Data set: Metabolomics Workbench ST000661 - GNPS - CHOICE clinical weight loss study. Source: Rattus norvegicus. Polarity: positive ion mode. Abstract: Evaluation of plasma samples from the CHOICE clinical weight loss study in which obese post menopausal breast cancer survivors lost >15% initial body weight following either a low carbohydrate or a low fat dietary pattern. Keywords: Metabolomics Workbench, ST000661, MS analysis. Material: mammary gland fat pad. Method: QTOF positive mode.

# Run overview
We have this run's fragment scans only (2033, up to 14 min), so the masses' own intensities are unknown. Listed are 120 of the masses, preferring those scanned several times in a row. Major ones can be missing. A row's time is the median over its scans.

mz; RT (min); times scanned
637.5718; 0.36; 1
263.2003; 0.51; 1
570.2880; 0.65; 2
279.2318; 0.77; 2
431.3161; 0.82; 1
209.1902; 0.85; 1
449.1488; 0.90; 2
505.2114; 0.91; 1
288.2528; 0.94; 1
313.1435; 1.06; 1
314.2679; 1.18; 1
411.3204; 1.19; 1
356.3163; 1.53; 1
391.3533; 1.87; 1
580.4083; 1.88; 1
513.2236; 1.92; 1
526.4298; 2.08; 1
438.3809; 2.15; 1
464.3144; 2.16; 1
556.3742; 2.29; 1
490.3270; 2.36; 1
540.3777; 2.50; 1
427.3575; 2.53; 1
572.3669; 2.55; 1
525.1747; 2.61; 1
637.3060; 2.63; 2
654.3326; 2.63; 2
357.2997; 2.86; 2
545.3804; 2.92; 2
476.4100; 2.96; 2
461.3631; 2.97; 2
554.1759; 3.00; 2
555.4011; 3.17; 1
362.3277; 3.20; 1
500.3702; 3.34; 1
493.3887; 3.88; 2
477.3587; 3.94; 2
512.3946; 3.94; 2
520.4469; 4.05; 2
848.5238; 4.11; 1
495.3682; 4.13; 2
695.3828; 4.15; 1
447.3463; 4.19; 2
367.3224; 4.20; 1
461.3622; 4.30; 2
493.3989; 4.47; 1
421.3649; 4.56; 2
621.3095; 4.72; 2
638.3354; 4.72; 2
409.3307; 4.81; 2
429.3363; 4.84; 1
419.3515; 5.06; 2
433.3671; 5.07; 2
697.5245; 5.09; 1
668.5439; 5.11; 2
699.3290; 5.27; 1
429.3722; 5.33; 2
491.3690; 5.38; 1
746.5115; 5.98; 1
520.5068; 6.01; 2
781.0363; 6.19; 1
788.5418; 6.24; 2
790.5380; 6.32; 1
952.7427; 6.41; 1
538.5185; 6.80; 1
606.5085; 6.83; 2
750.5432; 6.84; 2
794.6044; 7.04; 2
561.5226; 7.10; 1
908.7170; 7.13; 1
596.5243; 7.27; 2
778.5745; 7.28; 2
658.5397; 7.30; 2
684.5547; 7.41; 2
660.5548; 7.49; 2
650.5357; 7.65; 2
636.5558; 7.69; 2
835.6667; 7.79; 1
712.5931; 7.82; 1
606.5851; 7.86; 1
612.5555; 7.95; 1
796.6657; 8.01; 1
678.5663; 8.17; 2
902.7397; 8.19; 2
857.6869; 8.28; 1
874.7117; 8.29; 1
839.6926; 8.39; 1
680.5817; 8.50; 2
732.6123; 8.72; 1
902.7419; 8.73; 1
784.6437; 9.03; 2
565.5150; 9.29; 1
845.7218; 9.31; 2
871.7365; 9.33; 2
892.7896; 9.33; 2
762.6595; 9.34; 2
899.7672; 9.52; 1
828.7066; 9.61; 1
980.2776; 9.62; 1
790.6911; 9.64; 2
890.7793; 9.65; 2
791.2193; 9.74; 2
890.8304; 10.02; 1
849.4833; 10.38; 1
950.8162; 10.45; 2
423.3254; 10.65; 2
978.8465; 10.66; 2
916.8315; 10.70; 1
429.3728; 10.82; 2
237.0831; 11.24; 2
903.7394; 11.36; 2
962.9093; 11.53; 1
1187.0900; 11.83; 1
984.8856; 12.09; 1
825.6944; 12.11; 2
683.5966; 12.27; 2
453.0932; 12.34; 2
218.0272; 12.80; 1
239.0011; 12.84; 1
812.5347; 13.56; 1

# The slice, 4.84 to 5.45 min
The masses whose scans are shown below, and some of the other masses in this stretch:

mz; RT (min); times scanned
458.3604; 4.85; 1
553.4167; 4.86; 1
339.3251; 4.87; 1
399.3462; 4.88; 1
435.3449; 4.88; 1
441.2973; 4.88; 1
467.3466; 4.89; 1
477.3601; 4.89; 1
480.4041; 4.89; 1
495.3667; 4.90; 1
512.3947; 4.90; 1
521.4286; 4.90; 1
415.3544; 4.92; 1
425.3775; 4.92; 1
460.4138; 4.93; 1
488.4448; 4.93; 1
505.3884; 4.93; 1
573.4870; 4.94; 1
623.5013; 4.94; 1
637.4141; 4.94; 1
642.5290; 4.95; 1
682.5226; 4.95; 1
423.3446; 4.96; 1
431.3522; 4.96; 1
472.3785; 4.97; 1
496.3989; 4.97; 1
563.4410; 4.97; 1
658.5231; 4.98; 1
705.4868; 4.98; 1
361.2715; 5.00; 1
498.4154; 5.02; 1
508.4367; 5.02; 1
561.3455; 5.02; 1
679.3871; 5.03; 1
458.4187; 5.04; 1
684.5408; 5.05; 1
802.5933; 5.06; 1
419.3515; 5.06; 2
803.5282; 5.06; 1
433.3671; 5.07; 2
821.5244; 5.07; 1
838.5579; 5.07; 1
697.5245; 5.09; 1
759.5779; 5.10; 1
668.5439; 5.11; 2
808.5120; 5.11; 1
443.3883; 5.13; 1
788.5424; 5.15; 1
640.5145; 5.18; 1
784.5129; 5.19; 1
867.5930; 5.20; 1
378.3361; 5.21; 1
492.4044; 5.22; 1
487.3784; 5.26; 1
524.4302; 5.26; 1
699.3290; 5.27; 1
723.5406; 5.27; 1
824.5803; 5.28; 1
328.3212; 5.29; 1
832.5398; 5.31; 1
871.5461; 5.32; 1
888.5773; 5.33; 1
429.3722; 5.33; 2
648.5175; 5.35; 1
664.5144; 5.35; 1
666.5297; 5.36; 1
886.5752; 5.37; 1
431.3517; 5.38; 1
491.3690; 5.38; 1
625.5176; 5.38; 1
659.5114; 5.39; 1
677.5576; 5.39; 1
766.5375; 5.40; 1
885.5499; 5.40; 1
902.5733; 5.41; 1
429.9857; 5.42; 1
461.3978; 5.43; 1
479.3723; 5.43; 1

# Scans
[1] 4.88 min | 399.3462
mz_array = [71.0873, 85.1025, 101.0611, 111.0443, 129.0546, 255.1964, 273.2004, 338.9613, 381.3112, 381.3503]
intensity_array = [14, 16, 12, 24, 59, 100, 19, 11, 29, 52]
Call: Not annotated.

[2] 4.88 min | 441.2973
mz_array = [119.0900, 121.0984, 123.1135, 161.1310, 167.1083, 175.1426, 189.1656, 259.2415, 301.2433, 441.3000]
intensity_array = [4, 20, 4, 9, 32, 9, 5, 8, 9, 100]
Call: The ion is C26H42NaO4+. Another ion of the same compound would help confirm this.

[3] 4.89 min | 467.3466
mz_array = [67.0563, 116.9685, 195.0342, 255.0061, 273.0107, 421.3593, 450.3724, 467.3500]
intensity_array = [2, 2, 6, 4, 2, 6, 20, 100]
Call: Ion formula probably C29H48NaO3+. Another ion of the same compound would help confirm this.

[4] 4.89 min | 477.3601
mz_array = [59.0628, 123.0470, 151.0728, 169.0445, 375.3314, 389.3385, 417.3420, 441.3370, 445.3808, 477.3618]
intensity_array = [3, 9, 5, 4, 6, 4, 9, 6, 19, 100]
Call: Precursor loses C2H4O2 to 417.3420.

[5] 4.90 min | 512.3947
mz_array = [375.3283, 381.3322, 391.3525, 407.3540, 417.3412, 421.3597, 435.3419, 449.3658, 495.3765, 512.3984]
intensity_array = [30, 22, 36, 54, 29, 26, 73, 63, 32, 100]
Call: Ion formula probably C29H54NO6+. Another ion of the same compound would help confirm this.

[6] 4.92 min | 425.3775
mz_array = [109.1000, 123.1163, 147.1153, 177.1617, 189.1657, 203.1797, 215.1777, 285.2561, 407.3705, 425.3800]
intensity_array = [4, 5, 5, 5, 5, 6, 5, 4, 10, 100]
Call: The ion is C30H49O+.

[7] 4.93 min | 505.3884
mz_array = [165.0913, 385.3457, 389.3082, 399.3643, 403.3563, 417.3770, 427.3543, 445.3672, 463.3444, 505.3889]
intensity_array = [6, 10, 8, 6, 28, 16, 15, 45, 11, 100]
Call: Ion formula probably C31H53O5+. A better scan would help confirm this.
Peak formulas, by exact mass:
505.3889 precursor
463.3444 C28H47O5+ (C3H6 lost)
445.3672 C29H49O3+ (C2H4O2 lost)
403.3563 C27H47O2+
399.3643 C28H47O+
389.3082 C25H41O3+
385.3457 C27H45O+
165.0913 C10H13O2+
Structure candidates for C31H52O5 [M+H]+, most likely first:
3-(Acetyloxy)-5-hydroxycholestan-6-yl acetate #, CC(=O)OC1CCC2(C)C3CCC4(C)C(C(C)CCCC(C)C)CCC4C3CC(OC(C)=O)C2(O)C1, p=11%
none of these, p=89%

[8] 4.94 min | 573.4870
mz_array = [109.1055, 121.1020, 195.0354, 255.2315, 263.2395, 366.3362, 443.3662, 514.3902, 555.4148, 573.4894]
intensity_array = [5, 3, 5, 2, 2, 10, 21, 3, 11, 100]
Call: Small ions: 121.1020 C9H13+.

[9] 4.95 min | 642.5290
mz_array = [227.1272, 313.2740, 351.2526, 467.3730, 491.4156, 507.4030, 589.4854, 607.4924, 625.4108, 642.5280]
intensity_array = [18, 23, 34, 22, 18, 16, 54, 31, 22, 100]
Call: Ion C37H72NO7+, likely [M+NH4]+ of C37H68O7; structure open.
Peak formulas, by exact mass:
642.5280 precursor
607.4924 C37H67O6+ (H2O + NH3 lost)
589.4854 C37H65O5+ (2 H2O + NH3 lost)
467.3730 C28H51O5+
351.2526 C21H35O4+
313.2740 C19H37O3+
227.1272 C12H19O4+

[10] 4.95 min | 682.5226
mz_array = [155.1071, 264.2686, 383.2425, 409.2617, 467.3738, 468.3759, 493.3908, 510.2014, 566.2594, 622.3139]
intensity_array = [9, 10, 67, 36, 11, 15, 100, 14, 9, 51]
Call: Ion formula probably C39H72NO8+.
Peak formulas, by exact mass:
493.3908 C30H53O5+
467.3738 C28H51O5+
409.2617 C23H37O6+
383.2425 C21H35O6+
264.2686 C18H34N+
155.1071 C9H15O2+

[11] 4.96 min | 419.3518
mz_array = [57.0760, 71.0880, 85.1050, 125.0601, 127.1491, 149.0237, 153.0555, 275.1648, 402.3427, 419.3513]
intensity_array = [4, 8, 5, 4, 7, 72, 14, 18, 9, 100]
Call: Ion formula probably C27H47O3+. May be an in-source fragment.

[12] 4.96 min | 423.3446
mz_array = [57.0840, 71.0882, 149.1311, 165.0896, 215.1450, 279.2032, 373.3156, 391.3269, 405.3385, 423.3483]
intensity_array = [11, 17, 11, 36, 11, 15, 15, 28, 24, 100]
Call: Unknown.

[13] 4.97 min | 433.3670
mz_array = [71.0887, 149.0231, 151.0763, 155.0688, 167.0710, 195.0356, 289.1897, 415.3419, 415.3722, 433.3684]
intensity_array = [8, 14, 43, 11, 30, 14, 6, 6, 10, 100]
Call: Ion formula probably C28H49O3+.

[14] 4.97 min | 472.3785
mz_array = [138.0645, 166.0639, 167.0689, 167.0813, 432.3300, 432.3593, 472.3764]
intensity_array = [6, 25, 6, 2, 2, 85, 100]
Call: Formula candidates: C30H50NO3+, score 0.48.

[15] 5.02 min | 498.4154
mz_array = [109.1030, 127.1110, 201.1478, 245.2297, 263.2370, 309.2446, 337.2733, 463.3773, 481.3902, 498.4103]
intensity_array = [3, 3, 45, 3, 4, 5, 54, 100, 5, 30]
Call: diacylglycerol; DG 8:0_18:2; C29H52O5; [M+NH4]+. Double-bond positions are not determined.
Peak formulas, by exact mass:
481.3902 C29H53O5+ (NH3 lost)
463.3773 C29H51O4+ (H2O + NH3 lost)
337.2733 C21H37O3+
309.2446 C19H33O3+
201.1478 C11H21O3+

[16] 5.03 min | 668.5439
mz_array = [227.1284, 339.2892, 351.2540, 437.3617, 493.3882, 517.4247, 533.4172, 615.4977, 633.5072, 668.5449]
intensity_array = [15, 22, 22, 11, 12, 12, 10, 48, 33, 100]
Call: Ion formula probably C39H74NO7+.
Peak formulas, by exact mass:
668.5449 precursor
633.5072 C39H69O6+ (H2O + NH3 lost)
615.4977 C39H67O5+ (2 H2O + NH3 lost)
493.3882 C30H53O5+
437.3617 C27H49O4+
351.2540 C21H35O4+
339.2892 C21H39O3+
227.1284 C12H19O4+

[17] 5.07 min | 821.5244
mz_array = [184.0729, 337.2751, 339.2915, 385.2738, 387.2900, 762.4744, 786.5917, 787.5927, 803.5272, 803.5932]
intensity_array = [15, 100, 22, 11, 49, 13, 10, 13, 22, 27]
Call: Ion C46H78O10P+, likely [M+H]+ of C46H77O10P; structure open. Class: Glycerophospholipids.
Peak formulas, by exact mass:
803.5272 C46H76O9P+ (H2O lost)
387.2900 C25H39O3+
339.2915 C21H39O3+
337.2751 C21H37O3+

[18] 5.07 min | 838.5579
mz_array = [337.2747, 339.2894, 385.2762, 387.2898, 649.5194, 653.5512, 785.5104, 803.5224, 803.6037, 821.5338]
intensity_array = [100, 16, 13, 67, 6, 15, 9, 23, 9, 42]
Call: The ion is C46H81NO10P+. Class: Glycerophospholipids.
Peak formulas, by exact mass:
821.5338 C46H78O10P+ (NH3 lost)
803.5224 C46H76O9P+ (H2O + NH3 lost)
785.5104 C46H74O8P+ (2 H2O + NH3 lost)
387.2898 C25H39O3+
385.2762 C25H37O3+
339.2894 C21H39O3+
337.2747 C21H37O3+

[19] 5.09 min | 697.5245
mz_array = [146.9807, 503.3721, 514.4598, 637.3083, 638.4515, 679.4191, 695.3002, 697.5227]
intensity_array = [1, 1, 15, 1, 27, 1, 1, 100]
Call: [M+Na]+ of SM 32:1;O2, C37H75N2O6P.
Peak formulas, by exact mass:
697.5227 precursor
638.4515 C34H66NNaO6P+ (C3H9N lost)
514.4598 C32H61NNaO2+

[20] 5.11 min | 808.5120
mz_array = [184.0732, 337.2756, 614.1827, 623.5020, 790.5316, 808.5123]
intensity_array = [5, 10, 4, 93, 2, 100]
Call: Level 3: PS 38:6 | C44H74NO10P | [M+H]+.
Peak formulas, by exact mass:
808.5123 precursor
337.2756 C21H37O3+

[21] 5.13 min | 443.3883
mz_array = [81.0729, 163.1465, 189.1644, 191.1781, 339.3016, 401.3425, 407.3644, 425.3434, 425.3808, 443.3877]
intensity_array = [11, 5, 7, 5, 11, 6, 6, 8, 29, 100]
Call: The ion is C30H51O2+.

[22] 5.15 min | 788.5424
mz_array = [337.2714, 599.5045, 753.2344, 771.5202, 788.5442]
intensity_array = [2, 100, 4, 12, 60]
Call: Level 3: PG 36:4 | C42H75O10P | [M+NH4]+.
Peak formulas, by exact mass:
788.5442 precursor
771.5202 C42H76O10P+ (NH3 lost)
599.5045 C39H67O4+

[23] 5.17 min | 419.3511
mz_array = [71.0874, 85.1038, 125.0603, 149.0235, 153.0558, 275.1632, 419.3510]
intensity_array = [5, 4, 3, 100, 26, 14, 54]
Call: Ion formula probably C27H47O3+. A better scan would help confirm this.

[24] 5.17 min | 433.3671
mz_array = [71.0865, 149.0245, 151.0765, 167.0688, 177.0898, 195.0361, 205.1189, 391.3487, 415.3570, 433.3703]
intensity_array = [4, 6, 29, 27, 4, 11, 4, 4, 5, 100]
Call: Ion formula probably C28H49O3+.

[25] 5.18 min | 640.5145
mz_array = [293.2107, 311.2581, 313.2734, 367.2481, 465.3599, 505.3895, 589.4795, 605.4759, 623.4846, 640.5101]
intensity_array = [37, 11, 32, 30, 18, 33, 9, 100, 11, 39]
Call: Ion C37H70NO7+, likely [M+NH4]+ of C37H66O7; structure open.
Peak formulas, by exact mass:
640.5101 precursor
605.4759 C37H65O6+ (H2O + NH3 lost)
465.3599 C28H49O5+
367.2481 C21H35O5+
313.2734 C19H37O3+
311.2581 C19H35O3+
293.2107 C18H29O3+

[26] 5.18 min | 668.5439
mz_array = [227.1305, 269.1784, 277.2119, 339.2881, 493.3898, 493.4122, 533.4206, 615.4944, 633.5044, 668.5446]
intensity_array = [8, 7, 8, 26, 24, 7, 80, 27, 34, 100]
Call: Ion formula probably C39H74NO7+. A better scan would help confirm this.

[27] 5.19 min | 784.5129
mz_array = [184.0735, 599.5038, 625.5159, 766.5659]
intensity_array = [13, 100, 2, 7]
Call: phosphatidylserine; PS 36:4; C42H74NO10P; [M+H]+.
Peak formulas, by exact mass:
599.5038 C39H67O4+

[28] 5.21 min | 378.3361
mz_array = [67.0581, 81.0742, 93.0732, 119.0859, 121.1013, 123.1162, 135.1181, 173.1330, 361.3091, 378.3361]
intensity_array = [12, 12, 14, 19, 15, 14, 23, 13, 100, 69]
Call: Tentatively the lipid FA 22:4 ethyl ester (C24H40O2, [M+NH4]+).
Peak formulas, by exact mass:
378.3361 precursor
361.3091 C24H41O2+ (NH3 lost)
173.1330 C13H17+
135.1181 C10H15+
123.1162 C9H15+
121.1013 C9H13+
119.0859 C9H11+

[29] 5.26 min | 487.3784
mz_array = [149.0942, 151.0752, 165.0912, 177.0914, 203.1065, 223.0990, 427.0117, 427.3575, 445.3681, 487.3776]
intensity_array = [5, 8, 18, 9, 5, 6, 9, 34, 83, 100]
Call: The ion is C31H51O4+.
Peak formulas, by exact mass:
487.3776 precursor
445.3681 C29H49O3+ (C2H2O lost)
427.3575 C29H47O2+ (C2H4O2 lost)
203.1065 C13H15O2+
177.0914 C11H13O2+
165.0912 C10H13O2+
151.0752 C9H11O2+

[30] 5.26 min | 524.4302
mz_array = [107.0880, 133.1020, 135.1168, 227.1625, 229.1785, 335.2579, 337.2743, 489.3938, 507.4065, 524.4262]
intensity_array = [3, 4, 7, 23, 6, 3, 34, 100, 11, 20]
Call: Ion C31H58NO5+, likely [M+NH4]+ of C31H54O5; structure open. Class: Glycerolipids.
Peak formulas, by exact mass:
524.4262 precursor
507.4065 C31H55O5+ (NH3 lost)
489.3938 C31H53O4+ (H2O + NH3 lost)
337.2743 C21H37O3+
135.1168 C10H15+
133.1020 C10H13+

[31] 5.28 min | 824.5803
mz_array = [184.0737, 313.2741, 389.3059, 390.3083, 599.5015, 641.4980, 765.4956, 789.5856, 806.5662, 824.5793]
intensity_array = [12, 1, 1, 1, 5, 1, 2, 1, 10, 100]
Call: Likely the lipid PC 38:5;O (C46H82NO9P, [M+H]+). A better scan would help confirm this.
Peak formulas, by exact mass:
824.5793 precursor
599.5015 C39H67O4+
389.3059 C25H41O3+
313.2741 C19H37O3+
184.0737 C5H15NO4P+

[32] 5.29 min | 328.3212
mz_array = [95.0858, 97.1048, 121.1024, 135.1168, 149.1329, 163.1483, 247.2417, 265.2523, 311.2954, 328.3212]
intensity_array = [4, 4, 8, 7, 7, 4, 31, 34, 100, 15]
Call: Likely the lipid FA 18:1 ethyl ester (C20H38O2, [M+NH4]+).
Peak formulas, by exact mass:
328.3212 precursor
311.2954 C20H39O2+ (NH3 lost)
265.2523 C18H33O+
247.2417 C18H31+
163.1483 C12H19+
149.1329 C11H17+
135.1168 C10H15+
121.1024 C9H13+

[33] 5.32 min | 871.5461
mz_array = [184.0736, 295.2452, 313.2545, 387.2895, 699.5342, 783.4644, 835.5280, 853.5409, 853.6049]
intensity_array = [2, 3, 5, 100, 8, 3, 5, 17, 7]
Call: Ion C50H80O10P+, likely [M+H]+ of C50H79O10P; structure open. Class: Glycerophospholipids.
Peak formulas, by exact mass:
853.5409 C50H78O9P+ (H2O lost)
835.5280 C50H76O8P+ (2 H2O lost)
387.2895 C25H39O3+
313.2545 C22H33O+

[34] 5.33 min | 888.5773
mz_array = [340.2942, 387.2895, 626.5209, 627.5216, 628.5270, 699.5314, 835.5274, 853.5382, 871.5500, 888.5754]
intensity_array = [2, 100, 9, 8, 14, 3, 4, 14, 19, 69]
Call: Comes out with scan 33, and the two masses fit one molecule, C50H79O10P, as [M+H]+ there and [M+NH4]+ here. So this ion is probably C50H83NO10P+.
Peak formulas, by exact mass:
888.5754 precursor
871.5500 C50H80O10P+ (NH3 lost)
853.5382 C50H78O9P+ (H2O + NH3 lost)
835.5274 C50H76O8P+ (2 H2O + NH3 lost)
627.5216 C37H71O7+
387.2895 C25H39O3+

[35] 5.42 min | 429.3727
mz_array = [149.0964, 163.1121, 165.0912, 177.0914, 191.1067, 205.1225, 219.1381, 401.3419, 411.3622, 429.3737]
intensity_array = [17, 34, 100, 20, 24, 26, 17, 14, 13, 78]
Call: The ion is C29H49O2+. Class: Prenol lipids.
Peak formulas, by exact mass:
429.3737 precursor
411.3622 C29H47O+ (H2O lost)
401.3419 C27H45O2+ (C2H4 lost)
219.1381 C14H19O2+
205.1225 C13H17O2+
191.1067 C12H15O2+
177.0914 C11H13O2+
165.0912 C10H13O2+
163.1121 C11H15O+
149.0964 C10H13O+

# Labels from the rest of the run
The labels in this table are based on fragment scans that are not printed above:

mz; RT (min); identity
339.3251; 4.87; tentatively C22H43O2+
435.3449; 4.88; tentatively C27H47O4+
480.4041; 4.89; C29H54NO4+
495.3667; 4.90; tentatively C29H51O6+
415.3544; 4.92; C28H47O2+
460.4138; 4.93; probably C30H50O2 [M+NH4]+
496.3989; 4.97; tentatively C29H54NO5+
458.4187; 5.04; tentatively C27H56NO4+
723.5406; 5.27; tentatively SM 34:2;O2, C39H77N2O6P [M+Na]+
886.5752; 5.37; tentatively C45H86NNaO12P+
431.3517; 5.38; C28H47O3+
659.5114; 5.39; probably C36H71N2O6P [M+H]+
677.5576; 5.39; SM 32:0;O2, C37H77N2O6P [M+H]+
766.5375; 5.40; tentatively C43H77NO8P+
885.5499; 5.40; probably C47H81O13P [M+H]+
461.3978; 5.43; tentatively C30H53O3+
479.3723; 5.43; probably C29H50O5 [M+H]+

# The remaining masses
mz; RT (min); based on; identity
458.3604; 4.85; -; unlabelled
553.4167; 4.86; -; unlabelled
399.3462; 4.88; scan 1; unlabelled
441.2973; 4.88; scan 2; probably C26H42NaO4+
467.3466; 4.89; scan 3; tentatively C29H48NaO3+
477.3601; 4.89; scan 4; unlabelled
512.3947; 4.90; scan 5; tentatively C29H54NO6+
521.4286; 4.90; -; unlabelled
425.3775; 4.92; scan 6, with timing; probably [M+H-H2O]+ of the molecule that gives 460.4138 (C30H50O2)
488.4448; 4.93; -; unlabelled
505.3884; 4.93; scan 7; tentatively C31H53O5+
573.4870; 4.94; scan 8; unlabelled
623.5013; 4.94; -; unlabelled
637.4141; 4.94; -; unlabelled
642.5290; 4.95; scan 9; probably C37H68O7 [M+NH4]+
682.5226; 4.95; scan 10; tentatively C39H72NO8+
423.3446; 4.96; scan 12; unlabelled
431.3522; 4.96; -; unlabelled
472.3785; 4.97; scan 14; unlabelled
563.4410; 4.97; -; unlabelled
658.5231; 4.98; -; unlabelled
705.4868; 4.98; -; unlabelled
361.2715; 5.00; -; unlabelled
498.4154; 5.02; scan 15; DG 8:0_18:2, C29H52O5 [M+NH4]+
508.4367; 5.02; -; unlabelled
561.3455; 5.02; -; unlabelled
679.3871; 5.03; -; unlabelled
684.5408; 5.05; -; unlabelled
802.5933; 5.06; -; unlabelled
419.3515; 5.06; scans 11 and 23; tentatively C27H47O3+
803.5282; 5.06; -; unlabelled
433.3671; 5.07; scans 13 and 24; tentatively C28H49O3+
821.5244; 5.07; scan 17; probably C46H77O10P [M+H]+
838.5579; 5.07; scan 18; C46H81NO10P+
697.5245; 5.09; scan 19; SM 32:1;O2, C37H75N2O6P [M+Na]+
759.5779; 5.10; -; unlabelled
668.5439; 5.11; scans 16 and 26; tentatively C39H74NO7+
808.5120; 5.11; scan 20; PS 38:6, C44H74NO10P [M+H]+
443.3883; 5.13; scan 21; probably C30H51O2+
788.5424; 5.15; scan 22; PG 36:4 or its isomer BMP, C42H75O10P [M+NH4]+
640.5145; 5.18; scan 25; probably C37H66O7 [M+NH4]+
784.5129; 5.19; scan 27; PS 36:4, C42H74NO10P [M+H]+
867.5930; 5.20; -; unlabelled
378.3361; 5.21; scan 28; tentatively FA 22:4 ethyl ester, C24H40O2 [M+NH4]+
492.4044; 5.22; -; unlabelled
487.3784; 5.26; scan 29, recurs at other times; C31H51O4+ (perhaps background, or a peak's tail)
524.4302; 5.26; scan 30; probably C31H54O5 [M+NH4]+
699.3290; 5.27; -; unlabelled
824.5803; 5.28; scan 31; likely PC 38:5;O, C46H82NO9P [M+H]+
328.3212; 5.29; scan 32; likely FA 18:1 ethyl ester, C20H38O2 [M+NH4]+
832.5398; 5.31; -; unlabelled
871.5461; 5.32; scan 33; probably C50H79O10P [M+H]+
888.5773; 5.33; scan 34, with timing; probably [M+NH4]+ of the molecule that gives 871.5461 (C50H79O10P)
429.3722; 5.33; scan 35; C29H49O2+
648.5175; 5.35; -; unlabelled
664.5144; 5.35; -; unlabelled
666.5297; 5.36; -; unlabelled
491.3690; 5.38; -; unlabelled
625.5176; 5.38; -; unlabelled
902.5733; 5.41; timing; probably [M+NH4]+ of the molecule that gives 885.5499 (C47H81O13P)
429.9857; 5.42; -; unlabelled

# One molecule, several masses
- At 4.93 min, 2 masses probably come from one molecule, C30H50O2: 460.4138 [M+NH4]+ and 425.3775 [M+H-H2O]+.
- At 5.32 min, 2 masses probably come from one molecule, C50H79O10P: 871.5461 [M+H]+ and 888.5773 [M+NH4]+.
- At 5.40 min, 2 masses probably come from one molecule, C47H81O13P: 885.5499 [M+H]+ and 902.5733 [M+NH4]+.